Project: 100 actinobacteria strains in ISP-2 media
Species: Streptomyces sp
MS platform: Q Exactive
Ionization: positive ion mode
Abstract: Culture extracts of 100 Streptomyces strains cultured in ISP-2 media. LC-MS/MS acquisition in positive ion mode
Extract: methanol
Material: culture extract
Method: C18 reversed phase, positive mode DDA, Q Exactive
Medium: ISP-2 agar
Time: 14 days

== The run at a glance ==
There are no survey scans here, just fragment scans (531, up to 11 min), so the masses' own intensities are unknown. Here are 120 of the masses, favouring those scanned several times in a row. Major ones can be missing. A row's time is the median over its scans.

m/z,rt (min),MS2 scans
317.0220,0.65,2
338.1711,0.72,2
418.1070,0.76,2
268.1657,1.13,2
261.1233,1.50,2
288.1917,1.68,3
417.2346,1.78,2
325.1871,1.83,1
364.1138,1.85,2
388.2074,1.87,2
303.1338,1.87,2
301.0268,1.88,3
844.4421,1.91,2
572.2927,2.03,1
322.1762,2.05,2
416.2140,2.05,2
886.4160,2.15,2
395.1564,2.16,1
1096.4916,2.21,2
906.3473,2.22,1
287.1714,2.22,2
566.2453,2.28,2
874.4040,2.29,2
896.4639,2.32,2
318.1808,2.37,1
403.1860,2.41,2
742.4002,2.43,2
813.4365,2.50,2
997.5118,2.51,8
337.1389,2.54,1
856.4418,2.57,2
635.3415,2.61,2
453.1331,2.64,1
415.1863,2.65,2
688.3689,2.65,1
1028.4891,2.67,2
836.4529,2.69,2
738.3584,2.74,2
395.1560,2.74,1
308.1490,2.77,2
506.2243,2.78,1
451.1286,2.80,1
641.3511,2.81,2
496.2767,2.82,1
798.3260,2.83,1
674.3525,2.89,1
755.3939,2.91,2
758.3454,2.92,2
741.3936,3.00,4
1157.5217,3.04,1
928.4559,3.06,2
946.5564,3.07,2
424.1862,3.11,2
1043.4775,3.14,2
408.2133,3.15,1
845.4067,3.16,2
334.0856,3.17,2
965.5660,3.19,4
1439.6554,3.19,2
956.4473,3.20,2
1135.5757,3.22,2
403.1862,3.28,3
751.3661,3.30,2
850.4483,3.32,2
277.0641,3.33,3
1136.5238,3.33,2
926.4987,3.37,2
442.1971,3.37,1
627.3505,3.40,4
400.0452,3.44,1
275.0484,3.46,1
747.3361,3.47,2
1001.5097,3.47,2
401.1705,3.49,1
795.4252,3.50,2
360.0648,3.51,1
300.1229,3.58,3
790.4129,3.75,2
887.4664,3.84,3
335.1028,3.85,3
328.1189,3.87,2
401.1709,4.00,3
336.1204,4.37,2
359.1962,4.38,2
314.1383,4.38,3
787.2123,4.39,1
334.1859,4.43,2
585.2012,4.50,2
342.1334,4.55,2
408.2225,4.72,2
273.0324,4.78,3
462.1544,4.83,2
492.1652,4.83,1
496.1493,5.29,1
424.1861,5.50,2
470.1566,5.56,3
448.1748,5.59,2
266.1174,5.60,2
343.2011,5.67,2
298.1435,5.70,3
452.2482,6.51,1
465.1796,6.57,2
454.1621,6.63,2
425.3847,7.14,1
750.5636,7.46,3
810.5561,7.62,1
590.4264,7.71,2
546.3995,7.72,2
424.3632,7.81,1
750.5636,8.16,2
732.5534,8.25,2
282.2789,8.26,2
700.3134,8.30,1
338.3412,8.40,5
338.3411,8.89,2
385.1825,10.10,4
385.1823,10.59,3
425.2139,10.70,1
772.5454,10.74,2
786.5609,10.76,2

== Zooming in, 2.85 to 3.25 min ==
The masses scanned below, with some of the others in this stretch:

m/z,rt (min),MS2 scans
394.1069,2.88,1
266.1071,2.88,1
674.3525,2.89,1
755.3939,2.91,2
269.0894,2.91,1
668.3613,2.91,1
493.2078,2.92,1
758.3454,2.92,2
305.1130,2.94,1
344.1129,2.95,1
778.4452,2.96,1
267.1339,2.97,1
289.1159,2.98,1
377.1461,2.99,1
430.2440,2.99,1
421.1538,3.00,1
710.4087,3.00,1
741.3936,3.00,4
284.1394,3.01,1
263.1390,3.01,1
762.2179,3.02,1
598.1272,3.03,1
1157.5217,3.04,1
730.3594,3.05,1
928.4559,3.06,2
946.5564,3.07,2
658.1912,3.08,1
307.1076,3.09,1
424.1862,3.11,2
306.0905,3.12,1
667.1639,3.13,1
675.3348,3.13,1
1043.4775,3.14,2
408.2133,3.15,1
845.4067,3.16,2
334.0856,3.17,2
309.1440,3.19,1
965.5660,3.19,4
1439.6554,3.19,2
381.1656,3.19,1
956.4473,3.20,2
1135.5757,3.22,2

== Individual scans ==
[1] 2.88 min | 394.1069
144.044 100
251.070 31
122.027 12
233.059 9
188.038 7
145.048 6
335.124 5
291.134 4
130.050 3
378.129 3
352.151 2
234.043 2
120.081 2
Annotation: Ranked ion formulas (unconfirmed): C17H20N3O6S+, score 0.75. If right, neutral C17H19N3O6S, [M+H]+. Assuming C17H20N3O6S+: assigned ions: 335.124 C16H19N2O6+, 188.038 C7H10NO3S+, 144.044 C9H6NO+, 122.027 C3H8NO2S+.

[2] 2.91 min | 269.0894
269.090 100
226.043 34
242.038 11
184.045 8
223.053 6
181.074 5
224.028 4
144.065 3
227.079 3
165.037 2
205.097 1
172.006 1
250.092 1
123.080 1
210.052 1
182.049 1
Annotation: Best ion formula, uncertain: C13H14N2NaO3+. This scan alone may not settle the call.

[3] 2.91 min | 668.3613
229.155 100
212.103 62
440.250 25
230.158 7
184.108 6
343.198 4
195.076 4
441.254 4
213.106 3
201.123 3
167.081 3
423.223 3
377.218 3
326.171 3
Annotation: C30H50N7O10+; most likely C30H49N7O10 as [M+H]+. No structure assigned. Likely class: Peptidomimetics.
Peak formulas, by exact mass: 184.108: C8H14N3O2+; 195.076: C9H11N2O3+; 212.103: C9H14N3O3+; 229.155: C11H21N2O3+

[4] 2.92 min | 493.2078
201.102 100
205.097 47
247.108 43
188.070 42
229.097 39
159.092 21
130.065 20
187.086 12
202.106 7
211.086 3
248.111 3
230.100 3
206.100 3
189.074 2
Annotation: The ion is C26H29N4O6+.
Peak formulas, by exact mass: 130.065: C9H8N+; 159.092: C10H11N2+; 187.086: C11H11N2O+; 188.070: C11H10NO2+; 201.102: C12H13N2O+; 205.097: C11H13N2O2+; 229.097: C13H13N2O2+; 247.108: C13H15N2O3+

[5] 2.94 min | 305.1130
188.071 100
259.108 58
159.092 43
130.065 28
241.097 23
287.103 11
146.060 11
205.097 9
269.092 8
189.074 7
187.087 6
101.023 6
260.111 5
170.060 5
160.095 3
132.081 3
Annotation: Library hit: 2-(3-carboxypropanoylamino)-3-indol-3-ylpropanoic acid; C15H16N2O5; [M+H]+; O=C(O)CCC(=O)NC(Cc1c[nH]c2ccccc12)C(=O)O.
Peak formulas, by exact mass: 101.023: C4H5O3+; 130.065: C9H8N+ indolylmethyl (quinolinium); 132.081: C9H10N+ (loss of C6H7NO5); 146.060: C9H8NO+ (loss of C6H9NO4); 159.092: C10H11N2+ tryptophan immonium; 170.060: C11H8NO+ (loss of C4H9NO4); 187.087: C11H11N2O+ (loss of C4H6O4); 188.071: C11H10NO2+ (loss of C4H7NO3); 205.097: C11H13N2O2+ (loss of C4H4O3); 241.097: C14H13N2O2+ (loss of CH2O2 + H2O); 259.108: C14H15N2O3+ (loss of CH2O2); 269.092: C15H13N2O3+ (loss of 2 H2O); 287.103: C15H15N2O4+ (loss of H2O)

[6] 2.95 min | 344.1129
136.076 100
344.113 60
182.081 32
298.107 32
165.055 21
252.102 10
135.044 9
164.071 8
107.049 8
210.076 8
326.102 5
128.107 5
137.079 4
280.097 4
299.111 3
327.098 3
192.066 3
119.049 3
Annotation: C18H18NO6+; most likely C18H17NO6 as [M+H]+. No structure assigned.
Peak formulas, by exact mass: 107.049: C7H7O+; 135.044: C8H7O2+; 136.076: C8H10NO+; 164.071: C9H10NO2+ (loss of C9H8O4); 165.055: C9H9O3+ (loss of C9H9NO3); 182.081: C9H12NO3+ (loss of C9H6O3); 210.076: C10H12NO4+ (loss of C8H6O2); 252.102: C16H14NO2+ (loss of C2H4O4); 298.107: C17H16NO4+ (loss of CH2O2); 326.102: C18H16NO5+ (loss of H2O); 344.113: precursor
Ranked candidates for C18H17NO6 [M+H]+: O=C(NC(Cc1ccc(O)cc1)C(=O)O)C(O)=Cc1ccc(O)cc1 (in silico), p=0.13; NC(Cc1ccc(OC(=O)C(=O)Cc2ccc(O)cc2)cc1)C(=O)O, p=0.03; O=C(O)C(Cc1ccc(O)cc1)NC(=O)C(C(=O)O)c1ccccc1 (in silico), p=0.03; not listed, p=0.81

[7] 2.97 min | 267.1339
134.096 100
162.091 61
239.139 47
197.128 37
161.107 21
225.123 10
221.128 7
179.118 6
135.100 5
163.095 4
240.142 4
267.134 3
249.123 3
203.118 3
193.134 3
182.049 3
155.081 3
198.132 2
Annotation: C13H19N2O4+; most likely C13H18N2O4 as [M+H]+. No structure assigned. Likely class: Carboxylic acids and derivatives.
Peak formulas, by exact mass: 134.096: C9H12N+ (loss of C4H7NO4); 161.107: C10H13N2+ (loss of C3H6O4); 162.091: C10H12NO+ (loss of C3H7NO3); 179.118: C10H15N2O+ (loss of C3H4O3); 197.128: C10H17N2O2+ (loss of C3H2O2); 221.128: C12H17N2O2+ (loss of CH2O2); 225.123: C11H17N2O3+ (loss of C2H2O); 239.139: C12H19N2O3+ (loss of CO); 267.134: precursor
Ranked candidates for C13H18N2O4 [M+H]+: CC(=O)NC(CCCCn1cccc1C=O)C(=O)O (in silico), p=0.19; not listed, p=0.81

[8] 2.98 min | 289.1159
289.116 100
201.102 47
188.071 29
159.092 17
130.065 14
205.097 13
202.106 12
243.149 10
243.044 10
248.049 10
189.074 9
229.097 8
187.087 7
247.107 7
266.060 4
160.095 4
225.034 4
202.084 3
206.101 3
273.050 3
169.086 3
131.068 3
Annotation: Elutes with scan 7, and the two masses fit one molecule, C13H18N2O4, as [M+H]+ there and [M+Na]+ here. That would make the ion C13H18N2NaO4+.
Peak formulas, by exact mass: 130.065: C9H8N+ (loss of C4H10NNaO4); 159.092: C10H11N2+ (loss of C3H7NaO4); 169.086: C9H13O3+ (loss of C4H5N2NaO); 187.087: C11H11N2O+; 188.071: C11H10NO2+; 201.102: C12H13N2O+; 202.084: C10H13NNaO2+ (loss of C3H5NO2); 205.097: C11H13N2O2+ (loss of C2H5NaO2); 229.097: C13H13N2O2+; 289.116: precursor

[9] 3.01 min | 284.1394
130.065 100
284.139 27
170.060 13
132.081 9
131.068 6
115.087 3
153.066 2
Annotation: Putatively cyclo(L-Trp-L-Pro) (C16H17N3O2, [M+H]+): O=C1NC(Cc2c[nH]c3ccccc23)C(=O)N2CCCC12.
Peak formulas, by exact mass: 115.087: C5H11N2O+ (loss of C11H7NO); 130.065: C9H8N+ indolylmethyl (quinolinium); 132.081: C9H10N+ (loss of C7H8N2O2); 153.066: C7H9N2O2+ (loss of C9H9N); 170.060: C11H8NO+ (loss of C5H10N2O); 284.139: precursor

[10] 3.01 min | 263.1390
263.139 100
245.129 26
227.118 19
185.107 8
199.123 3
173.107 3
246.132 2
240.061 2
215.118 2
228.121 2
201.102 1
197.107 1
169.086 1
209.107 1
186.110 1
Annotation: The ion is C14H19N2O3+.
Peak formulas, by exact mass: 173.107: C11H13N2+ (loss of C3H6O3); 185.107: C12H13N2+ (loss of C2H6O3); 197.107: C13H13N2+; 199.123: C13H15N2+ (loss of CH2O2 + H2O); 201.102: C12H13N2O+ (loss of C2H6O2); 215.118: C13H15N2O+ (loss of CH4O2); 227.118: C14H15N2O+ (loss of 2 H2O); 245.129: C14H17N2O2+ (loss of H2O); 263.139: precursor

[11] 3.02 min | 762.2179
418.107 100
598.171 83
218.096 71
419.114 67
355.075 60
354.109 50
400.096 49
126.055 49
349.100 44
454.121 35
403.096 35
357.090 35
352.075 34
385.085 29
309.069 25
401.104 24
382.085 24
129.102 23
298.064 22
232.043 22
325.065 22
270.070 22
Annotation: Low-mass fragments fit 126.055 C6H8NO2+.

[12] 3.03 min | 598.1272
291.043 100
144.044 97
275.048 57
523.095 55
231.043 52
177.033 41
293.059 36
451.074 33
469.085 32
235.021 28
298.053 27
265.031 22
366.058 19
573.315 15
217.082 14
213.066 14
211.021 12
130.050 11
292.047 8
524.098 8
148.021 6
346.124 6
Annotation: Neutral losses: C2H5NO2 to 523.095, C5H7NO3 to 469.085. Low-mass fragments fit 130.050 C5H8NO3+.

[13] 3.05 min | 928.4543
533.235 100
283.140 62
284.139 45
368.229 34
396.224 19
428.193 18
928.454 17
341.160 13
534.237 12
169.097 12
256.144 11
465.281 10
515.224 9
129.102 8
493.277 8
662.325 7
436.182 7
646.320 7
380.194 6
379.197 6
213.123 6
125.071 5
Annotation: Best ion formula, uncertain: C42H62N11O13+.
Peak formulas, by exact mass: 125.071: C6H9N2O+; 129.102: C6H13N2O+; 169.097: C8H13N2O2+; 213.123: C10H17N2O3+; 256.144: C15H18N3O+; 284.139: C16H18N3O2+; 928.454: precursor

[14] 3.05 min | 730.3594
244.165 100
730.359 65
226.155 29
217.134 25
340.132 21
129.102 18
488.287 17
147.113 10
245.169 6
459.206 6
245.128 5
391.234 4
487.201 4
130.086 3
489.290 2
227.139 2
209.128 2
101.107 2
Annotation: C35H52N7O8S+; most likely C35H51N7O8S as [M+H]+. No structure assigned.
Peak formulas, by exact mass: 129.102: C6H13N2O+; 147.113: C6H15N2O2+; 217.134: C13H17N2O+; 226.155: C11H20N3O2+; 244.165: C11H22N3O3+; 245.128: C14H17N2O2+; 730.359: precursor
Ranked candidates for C35H51N7O8S [M+H]+: CSCCC(NC(=O)C1CCC(=O)N1)C(=O)N1CCCC1C(=O)NC(Cc1ccccc1)C(=O)N1CCCC1C(=O)NC(CCCCN)C(=O)O (in silico), p=0.23; not listed, p=0.77

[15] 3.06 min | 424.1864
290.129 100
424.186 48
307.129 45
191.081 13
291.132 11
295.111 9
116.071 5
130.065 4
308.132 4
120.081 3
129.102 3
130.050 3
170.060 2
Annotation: C23H26N3O5+; most likely C23H25N3O5 as [M+H]+. No structure assigned.
Peak formulas, by exact mass: 116.071: C5H10NO2+; 130.065: C9H8N+; 191.081: C10H11N2O2+; 290.129: C18H16N3O+ (loss of C5H10O4); 295.111: C22H15O+; 307.129: C15H19N2O5+ (loss of C8H7N); 424.186: precursor

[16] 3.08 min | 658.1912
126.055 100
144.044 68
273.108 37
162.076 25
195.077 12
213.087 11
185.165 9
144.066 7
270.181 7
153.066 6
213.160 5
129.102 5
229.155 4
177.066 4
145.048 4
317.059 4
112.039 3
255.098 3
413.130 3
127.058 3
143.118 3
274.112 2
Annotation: Low-mass fragments fit 144.066 C6H10NO3+, 126.055 C6H8NO2+.

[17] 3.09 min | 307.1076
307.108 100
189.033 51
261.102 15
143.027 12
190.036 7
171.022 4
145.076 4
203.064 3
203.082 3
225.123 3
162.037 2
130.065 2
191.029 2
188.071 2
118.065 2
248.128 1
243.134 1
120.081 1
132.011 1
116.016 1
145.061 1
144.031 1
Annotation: Neutral losses: CH2O2 to 261.102. Ranked ion formulas (unconfirmed): C18H15N2O3+, score 0.89. If right, neutral C18H14N2O3, [M+H]+. Assuming C18H15N2O3+: assigned product ions: 261.102 C17H13N2O+, 203.082 C11H11N2O2+, 145.076 C9H9N2+, 130.065 C9H8N+.

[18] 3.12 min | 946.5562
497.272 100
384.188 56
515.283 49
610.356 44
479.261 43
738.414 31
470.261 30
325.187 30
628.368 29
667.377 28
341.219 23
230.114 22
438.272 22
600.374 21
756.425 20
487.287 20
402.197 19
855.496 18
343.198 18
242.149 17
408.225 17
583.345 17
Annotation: Neutral losses: C3H9NO2 to 855.496.

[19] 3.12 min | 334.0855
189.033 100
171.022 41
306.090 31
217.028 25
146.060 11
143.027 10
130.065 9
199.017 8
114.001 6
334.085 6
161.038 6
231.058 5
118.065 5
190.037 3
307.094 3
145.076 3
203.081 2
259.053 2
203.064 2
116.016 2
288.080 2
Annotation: The ion is C15H16N3O4S+.
Peak formulas, by exact mass: 114.001: C4H4NOS+; 118.065: C8H8N+; 130.065: C9H8N+; 143.027: C5H7N2OS+ (loss of C10H9NO3); 146.060: C9H8NO+ (loss of C6H8N2O3S); 199.017: C7H7N2O3S+ (loss of C8H9NO); 217.028: C7H9N2O4S+ (loss of C8H7N); 231.058: C12H11N2OS+ (loss of C3H5NO3); 306.090: C14H16N3O3S+ (loss of CO); 334.085: precursor

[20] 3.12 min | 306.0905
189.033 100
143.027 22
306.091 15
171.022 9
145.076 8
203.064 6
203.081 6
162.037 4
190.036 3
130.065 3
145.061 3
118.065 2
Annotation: Best ion formula, uncertain: C14H16N3O3S+.
Peak formulas, by exact mass: 143.027: C5H7N2OS+ (loss of C9H9NO2); 145.076: C9H9N2+ (loss of C5H7NO3S); 162.037: C9H8NS+ (loss of C5H8N2O3); 171.022: C6H7N2O2S+ (loss of C8H9NO); 189.033: C6H9N2O3S+ (loss of C8H7N); 203.064: C11H11N2S+ (loss of C3H5NO3); 203.081: C11H11N2O2+ (loss of C3H5NOS); 306.091: precursor

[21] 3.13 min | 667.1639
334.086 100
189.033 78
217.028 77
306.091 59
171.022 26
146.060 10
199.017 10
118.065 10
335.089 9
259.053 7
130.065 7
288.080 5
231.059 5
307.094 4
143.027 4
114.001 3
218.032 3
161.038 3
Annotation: C30H31N6O8S2+; most likely C15H15N3O4S as [2M+H]+. No structure assigned. Likely class: Carboxylic acids and derivatives. This ion alone may not settle the call.
Peak formulas, by exact mass: 118.065: C8H8N+; 130.065: C9H8N+; 143.027: C5H7N2OS+; 146.060: C9H8NO+

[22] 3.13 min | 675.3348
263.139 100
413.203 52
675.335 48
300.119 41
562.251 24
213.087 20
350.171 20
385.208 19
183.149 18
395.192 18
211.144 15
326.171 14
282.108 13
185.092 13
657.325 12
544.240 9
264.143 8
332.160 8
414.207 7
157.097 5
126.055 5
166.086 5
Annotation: C32H47N6O10+; most likely C32H46N6O10 as [M+H]+. No structure assigned.
Peak formulas, by exact mass: 126.055: C6H8NO2+; 157.097: C7H13N2O2+; 166.086: C9H12NO2+; 183.149: C10H19N2O+; 185.092: C8H13N2O3+; 211.144: C11H19N2O2+; 213.087: C9H13N2O4+; 263.139: C14H19N2O3+; 282.108: C12H16N3O5+; 300.119: C12H18N3O6+; 326.171: C15H24N3O5+; 332.160: C17H22N3O4+; 350.171: C17H24N3O5+; 413.203: C18H29N4O7+; 544.240: C26H34N5O8+ (loss of C6H13NO2); 562.251: C26H36N5O9+ (loss of C6H11NO); 657.325: C32H45N6O9+ (loss of H2O); 675.335: precursor

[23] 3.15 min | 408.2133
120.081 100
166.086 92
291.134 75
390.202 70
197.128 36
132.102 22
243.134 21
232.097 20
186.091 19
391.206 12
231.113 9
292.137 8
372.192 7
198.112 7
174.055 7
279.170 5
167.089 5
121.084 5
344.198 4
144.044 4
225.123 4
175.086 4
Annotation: C20H30N3O6+; most likely C20H29N3O6 as [M+H]+. No structure assigned. Likely class: Carboxylic acids and derivatives.
Peak formulas, by exact mass: 120.081: C8H10N+; 132.102: C6H14NO2+; 144.044: C9H6NO+; 166.086: C9H12NO2+; 174.055: C10H8NO2+; 186.091: C12H12NO+; 197.128: C10H17N2O2+; 198.112: C10H16NO3+; 231.113: C13H15N2O2+ (loss of C7H15NO4); 232.097: C13H14NO3+ (loss of C7H16N2O3); 243.134: C11H19N2O4+ (loss of C9H11NO2); 279.170: C15H23N2O3+ (loss of C5H7NO3); 291.134: C15H19N2O4+ (loss of C5H11NO2); 344.198: C19H26N3O3+ (loss of CH2O2 + H2O); 372.192: C20H26N3O4+ (loss of 2 H2O); 390.202: C20H28N3O5+ (loss of H2O)
Ranked candidates for C20H29N3O6 [M+H]+: CC(C)CC(NC(=O)CCC(N)C(=O)NC(Cc1ccccc1)C(=O)O)C(=O)O (in silico), p=0.09; CCC(C)C(NC(=O)CCC(N)C(=O)O)C(=O)NC(Cc1ccccc1)C(=O)O, p=0.06; not listed, p=0.85

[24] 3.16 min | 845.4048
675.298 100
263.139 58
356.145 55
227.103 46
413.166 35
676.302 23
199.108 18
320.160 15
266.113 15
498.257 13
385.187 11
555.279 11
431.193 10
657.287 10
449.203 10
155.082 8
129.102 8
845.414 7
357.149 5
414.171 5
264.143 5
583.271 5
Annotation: C39H57N8O13+; most likely C39H56N8O13 as [M+H]+. No structure assigned.
Peak formulas, by exact mass: 129.102: C6H13N2O+; 155.082: C7H11N2O2+; 199.108: C9H15N2O3+; 227.103: C10H15N2O4+; 263.139: C14H19N2O3+; 266.113: C12H16N3O4+

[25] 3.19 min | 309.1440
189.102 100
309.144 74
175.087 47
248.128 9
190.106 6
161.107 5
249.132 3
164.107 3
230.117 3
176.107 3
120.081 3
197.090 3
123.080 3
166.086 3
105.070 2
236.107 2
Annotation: Best ion formula, uncertain: C15H21N2O5+.
Peak formulas, by exact mass: 161.107: C10H13N2+ (loss of C5H8O5); 175.087: C10H11N2O+ (loss of C5H10O4); 189.102: C11H13N2O+ (loss of C4H8O4); 248.128: C14H18NO3+ (loss of CH3NO2); 309.144: precursor

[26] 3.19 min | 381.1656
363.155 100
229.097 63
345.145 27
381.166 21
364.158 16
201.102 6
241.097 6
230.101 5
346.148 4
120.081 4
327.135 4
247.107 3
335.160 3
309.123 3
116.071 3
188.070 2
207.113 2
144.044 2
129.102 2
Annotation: C18H25N2O7+; most likely C18H24N2O7 as [M+H]+. No structure assigned.
Peak formulas, by exact mass: 201.102: C12H13N2O+ (loss of C6H12O6); 229.097: C13H13N2O2+ (loss of C5H12O5); 345.145: C18H21N2O5+ (loss of 2 H2O); 363.155: C18H23N2O6+ (loss of H2O); 381.166: precursor

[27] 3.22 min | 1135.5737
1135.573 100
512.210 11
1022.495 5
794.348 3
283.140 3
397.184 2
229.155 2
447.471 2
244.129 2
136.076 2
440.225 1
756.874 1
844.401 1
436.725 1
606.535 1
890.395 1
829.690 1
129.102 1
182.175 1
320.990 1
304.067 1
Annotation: Low-mass fragments fit 136.076 C8H10NO+, 129.102 C6H13N2O+.

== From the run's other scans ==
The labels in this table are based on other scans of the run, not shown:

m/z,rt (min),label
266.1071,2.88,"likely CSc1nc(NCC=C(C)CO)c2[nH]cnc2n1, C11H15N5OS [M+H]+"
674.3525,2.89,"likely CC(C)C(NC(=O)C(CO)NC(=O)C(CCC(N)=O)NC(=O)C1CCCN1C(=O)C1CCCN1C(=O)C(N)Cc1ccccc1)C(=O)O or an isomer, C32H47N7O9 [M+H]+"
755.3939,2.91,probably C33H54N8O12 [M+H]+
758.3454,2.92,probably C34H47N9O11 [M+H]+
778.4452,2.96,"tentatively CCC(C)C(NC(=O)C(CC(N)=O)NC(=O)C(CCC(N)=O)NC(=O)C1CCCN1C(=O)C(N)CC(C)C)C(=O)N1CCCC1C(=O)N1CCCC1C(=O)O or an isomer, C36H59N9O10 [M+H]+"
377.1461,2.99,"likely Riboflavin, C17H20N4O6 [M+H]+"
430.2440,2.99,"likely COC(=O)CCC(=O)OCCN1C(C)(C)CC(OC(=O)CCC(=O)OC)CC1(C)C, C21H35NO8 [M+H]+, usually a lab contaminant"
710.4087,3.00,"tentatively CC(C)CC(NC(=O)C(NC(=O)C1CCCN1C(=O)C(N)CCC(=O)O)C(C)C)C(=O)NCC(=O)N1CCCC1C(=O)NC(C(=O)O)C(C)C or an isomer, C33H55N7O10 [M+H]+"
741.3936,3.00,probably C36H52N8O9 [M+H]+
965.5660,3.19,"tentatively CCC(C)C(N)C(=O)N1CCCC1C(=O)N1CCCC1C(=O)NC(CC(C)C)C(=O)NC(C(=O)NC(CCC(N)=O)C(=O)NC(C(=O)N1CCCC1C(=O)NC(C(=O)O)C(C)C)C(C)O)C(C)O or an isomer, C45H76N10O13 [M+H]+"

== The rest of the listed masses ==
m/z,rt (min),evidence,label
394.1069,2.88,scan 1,not assigned
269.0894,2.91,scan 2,tentatively C13H14N2NaO3+
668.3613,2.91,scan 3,probably C30H49N7O10 [M+H]+
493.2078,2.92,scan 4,C26H29N4O6+
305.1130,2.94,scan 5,"putatively 2-(3-carboxypropanoylamino)-3-indol-3-ylpropanoic acid, C15H16N2O5 [M+H]+"
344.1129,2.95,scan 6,probably C18H17NO6 [M+H]+
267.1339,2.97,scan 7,probably C13H18N2O4 [M+H]+
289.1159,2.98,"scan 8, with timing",probably [M+Na]+ of the molecule that gives 267.1339 (C13H18N2O4)
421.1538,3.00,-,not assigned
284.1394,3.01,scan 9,"putatively cyclo(L-Trp-L-Pro), C16H17N3O2 [M+H]+"
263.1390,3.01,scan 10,C14H19N2O3+
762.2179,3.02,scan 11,not assigned
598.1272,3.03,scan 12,not assigned
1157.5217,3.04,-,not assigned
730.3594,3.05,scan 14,probably C35H51N7O8S [M+H]+
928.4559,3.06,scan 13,tentatively C42H62N11O13+
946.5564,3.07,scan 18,not assigned
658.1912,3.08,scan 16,not assigned
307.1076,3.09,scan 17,not assigned
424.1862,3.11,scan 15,probably C23H25N3O5 [M+H]+
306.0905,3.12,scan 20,tentatively C14H16N3O3S+
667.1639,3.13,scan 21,probably C15H15N3O4S [2M+H]+
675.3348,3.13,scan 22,probably C32H46N6O10 [M+H]+
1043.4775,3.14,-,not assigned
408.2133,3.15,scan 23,probably C20H29N3O6 [M+H]+
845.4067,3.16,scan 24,probably C39H56N8O13 [M+H]+
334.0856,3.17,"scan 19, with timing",probably [M+H]+ of the molecule that gives 667.1639 (C15H15N3O4S)
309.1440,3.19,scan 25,tentatively C15H21N2O5+
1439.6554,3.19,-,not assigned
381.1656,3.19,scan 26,probably C18H24N2O7 [M+H]+
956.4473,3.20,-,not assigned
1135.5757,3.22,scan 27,not assigned

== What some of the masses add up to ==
- At 2.97 min, 2 masses probably come from one molecule, C13H18N2O4: 267.1339 [M+H]+ and 289.1159 [M+Na]+.
- At 3.13 min, 2 masses probably come from one molecule, C15H15N3O4S: 667.1639 [2M+H]+ and 334.0856 [M+H]+.